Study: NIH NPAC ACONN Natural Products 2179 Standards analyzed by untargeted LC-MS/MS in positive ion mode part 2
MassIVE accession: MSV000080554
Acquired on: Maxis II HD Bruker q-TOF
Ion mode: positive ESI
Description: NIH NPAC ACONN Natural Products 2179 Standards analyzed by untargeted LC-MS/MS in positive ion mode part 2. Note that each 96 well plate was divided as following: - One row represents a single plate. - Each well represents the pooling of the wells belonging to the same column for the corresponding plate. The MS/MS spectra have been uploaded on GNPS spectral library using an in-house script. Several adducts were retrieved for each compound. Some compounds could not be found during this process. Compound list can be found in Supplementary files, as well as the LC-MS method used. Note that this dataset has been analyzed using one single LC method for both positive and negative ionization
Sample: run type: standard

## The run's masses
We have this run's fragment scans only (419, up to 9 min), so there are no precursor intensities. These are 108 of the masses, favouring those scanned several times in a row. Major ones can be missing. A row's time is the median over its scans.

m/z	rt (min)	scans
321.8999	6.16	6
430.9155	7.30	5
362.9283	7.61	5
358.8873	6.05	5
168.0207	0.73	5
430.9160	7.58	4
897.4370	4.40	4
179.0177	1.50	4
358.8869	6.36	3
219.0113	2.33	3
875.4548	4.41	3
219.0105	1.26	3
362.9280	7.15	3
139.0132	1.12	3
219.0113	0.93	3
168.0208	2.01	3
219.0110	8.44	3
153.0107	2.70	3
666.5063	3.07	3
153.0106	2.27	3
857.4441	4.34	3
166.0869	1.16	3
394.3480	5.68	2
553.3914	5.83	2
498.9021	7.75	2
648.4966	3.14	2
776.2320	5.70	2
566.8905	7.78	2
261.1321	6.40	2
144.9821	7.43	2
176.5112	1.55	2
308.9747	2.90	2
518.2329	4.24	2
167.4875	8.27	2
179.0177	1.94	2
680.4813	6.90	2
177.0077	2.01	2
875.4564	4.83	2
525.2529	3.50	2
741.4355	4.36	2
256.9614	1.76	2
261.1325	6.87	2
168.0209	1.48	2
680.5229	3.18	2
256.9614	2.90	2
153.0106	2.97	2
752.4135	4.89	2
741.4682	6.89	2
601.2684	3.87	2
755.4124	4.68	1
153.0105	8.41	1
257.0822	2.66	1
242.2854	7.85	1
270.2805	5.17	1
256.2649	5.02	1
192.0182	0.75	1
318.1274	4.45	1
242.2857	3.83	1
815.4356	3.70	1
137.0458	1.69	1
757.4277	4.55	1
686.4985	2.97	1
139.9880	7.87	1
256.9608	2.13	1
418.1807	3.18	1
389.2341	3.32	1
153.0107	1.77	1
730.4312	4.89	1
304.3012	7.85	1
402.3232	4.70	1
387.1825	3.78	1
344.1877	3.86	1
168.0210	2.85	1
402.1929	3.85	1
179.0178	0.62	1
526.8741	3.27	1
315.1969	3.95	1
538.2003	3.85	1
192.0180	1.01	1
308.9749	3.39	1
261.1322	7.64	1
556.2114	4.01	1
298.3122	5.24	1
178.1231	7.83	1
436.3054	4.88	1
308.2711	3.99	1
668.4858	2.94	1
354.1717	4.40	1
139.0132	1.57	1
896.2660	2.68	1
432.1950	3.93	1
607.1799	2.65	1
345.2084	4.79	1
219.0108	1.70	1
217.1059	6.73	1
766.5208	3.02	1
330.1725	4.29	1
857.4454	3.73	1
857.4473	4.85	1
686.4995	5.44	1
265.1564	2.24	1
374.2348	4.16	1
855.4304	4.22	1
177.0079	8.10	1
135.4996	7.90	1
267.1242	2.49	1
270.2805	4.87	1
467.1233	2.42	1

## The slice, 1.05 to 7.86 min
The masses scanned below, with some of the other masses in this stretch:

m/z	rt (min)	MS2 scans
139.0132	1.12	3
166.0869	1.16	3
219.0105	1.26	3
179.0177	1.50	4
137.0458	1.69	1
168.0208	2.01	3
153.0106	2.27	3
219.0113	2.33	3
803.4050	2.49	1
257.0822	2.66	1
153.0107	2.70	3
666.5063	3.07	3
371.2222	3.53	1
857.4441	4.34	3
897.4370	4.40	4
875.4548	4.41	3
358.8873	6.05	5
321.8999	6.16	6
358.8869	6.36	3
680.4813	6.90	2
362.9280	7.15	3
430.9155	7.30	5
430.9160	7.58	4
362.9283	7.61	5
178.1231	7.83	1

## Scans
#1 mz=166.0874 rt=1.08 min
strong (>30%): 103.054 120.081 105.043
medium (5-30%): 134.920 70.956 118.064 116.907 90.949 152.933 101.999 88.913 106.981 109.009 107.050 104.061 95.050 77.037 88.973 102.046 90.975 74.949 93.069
Ion C9H12NO2+, likely [M+H]+ of C9H11NO2; structure open. Estimated probability 0.90.
Structure candidates for C9H11NO2 [M+H]+, most likely first: 0.10 Phenylalanine, NC(Cc1ccccc1)C(=O)O | 0.90 other

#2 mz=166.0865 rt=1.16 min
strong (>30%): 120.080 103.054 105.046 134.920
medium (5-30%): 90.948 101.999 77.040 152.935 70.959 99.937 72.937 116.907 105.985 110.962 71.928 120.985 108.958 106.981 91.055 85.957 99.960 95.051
Fragments: 120.080 C8H10N+, 103.054 C8H7+, 91.055 C7H7+, 77.040 C6H5+. Ion C9H12NO2+, likely [M+H]+ of C9H11NO2; structure open. Estimated probability 0.90.
Structure candidates for C9H11NO2 [M+H]+, most likely first: 0.34 Phenylalanine, NC(Cc1ccccc1)C(=O)O | 0.03 2-(3-aminophenyl)propanoic Acid, CC(C(=O)O)c1cccc(N)c1 | 0.63 other

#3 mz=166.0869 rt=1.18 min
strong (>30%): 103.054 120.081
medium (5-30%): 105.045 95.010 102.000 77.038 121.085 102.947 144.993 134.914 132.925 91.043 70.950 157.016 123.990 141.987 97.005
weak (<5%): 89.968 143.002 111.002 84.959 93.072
Fragments: 120.081 C8H10N+, 103.054 C8H7+, 93.072 C7H9+, 77.038 C6H5+. Ion C9H12NO2+, likely [M+H]+ of C9H11NO2; structure open. Estimated probability 0.92.
Structure candidates for C9H11NO2 [M+H]+, most likely first: 0.25 Phenylalanine, NC(Cc1ccccc1)C(=O)O | 0.75 other

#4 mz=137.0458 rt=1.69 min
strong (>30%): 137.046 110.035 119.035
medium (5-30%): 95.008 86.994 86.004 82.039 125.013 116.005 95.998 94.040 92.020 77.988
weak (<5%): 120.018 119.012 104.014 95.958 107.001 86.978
Assigned ions: 119.035 C5H3N4+, 110.035 C4H4N3O+, 82.039 C3H4N3+. Ion C5H5N4O+, likely [M+H]+ of C5H4N4O; structure open. Estimated probability 0.92.
Structure candidates for C5H4N4O [M+H]+, most likely first: 0.11 Allopurinol, Oc1ncnc2n[nH]cc12 | 0.09 Hypoxanthine, Oc1ncnc2nc[nH]c12 | 0.03 2-amino-1H-imidazole-5-carbonyl cyanide, N#CC(=O)c1cnc(N)[nH]1 | 0.77 other

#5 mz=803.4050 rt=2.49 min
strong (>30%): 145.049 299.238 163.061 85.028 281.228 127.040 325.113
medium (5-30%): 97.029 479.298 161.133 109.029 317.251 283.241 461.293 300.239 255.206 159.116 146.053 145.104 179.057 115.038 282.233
Fragment formulas: 299.238 C21H31O+, 281.228 C21H29+, 163.061 C6H11O5+, 145.049 C6H9O4+, 127.040 C6H7O3+, 85.028 C4H5O2+. Ion C39H63O17+, likely [M+H]+ of C39H62O17; structure open. Estimated probability 0.95. Likely class: Steroids and steroid derivatives.

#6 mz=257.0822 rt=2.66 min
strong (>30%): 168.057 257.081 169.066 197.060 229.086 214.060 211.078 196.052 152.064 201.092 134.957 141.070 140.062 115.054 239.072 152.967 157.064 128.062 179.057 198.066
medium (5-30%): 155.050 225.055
Peaks explained: 229.086 C14H13O3+, 211.078 C14H11O2+, 201.092 C13H13O2+, 197.060 C13H9O2+, 169.066 C12H9O+, 141.070 C11H9+. The ion is C15H13O4+. Estimated probability 1.00.

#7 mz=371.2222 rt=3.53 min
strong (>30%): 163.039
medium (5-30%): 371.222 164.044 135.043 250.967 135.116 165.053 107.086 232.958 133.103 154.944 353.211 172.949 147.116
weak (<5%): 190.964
Fragments: 165.053 C9H9O3+, 163.039 C9H7O3+, 135.116 C10H15+, 135.043 C8H7O2+, 133.103 C10H13+, 107.086 C8H11+. The ion is C23H31O4+. Estimated probability 0.96.

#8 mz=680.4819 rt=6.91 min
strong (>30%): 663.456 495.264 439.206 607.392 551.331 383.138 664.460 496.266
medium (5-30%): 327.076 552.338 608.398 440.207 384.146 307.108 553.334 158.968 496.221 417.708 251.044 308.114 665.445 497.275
The ion is C42H67NO4P+. Estimated probability 0.94.

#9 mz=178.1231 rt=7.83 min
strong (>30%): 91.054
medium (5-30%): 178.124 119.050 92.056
Fragment formulas: 119.050 C8H7O+, 91.054 C7H7+. The ion is C11H16NO+. Estimated probability 0.99.
Structure candidates for C11H16NO [M]+, most likely first: 0.21 (2-formylphenyl)methyl-trimethylazanium, C[N+](C)(C)Cc1ccccc1C=O | 0.21 (4-formylphenyl)methyl-trimethylazanium, C[N+](C)(C)Cc1ccc(C=O)cc1 | 0.05 trimethyl-(2-oxo-1-phenylethyl)azanium, C[N+](C)(C)C(C=O)c1ccccc1 | 0.05 trimethyl(phenacyl)azanium, C[N+](C)(C)CC(=O)c1ccccc1 | 0.48 other

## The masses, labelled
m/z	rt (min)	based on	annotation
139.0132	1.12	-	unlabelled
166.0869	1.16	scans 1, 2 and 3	probably C9H11NO2 [M+H]+
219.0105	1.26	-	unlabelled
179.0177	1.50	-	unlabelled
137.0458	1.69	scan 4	probably C5H4N4O [M+H]+
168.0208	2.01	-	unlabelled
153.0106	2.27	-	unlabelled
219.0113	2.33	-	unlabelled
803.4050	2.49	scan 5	probably C39H62O17 [M+H]+
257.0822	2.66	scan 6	C15H13O4+
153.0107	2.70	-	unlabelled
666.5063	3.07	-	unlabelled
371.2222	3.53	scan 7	C23H31O4+
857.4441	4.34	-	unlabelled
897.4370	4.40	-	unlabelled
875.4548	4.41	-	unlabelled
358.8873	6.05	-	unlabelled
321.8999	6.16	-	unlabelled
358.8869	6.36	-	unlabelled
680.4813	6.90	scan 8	C42H67NO4P+
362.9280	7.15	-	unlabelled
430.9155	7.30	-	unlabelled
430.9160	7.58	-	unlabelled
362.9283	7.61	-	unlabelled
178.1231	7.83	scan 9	C11H16NO+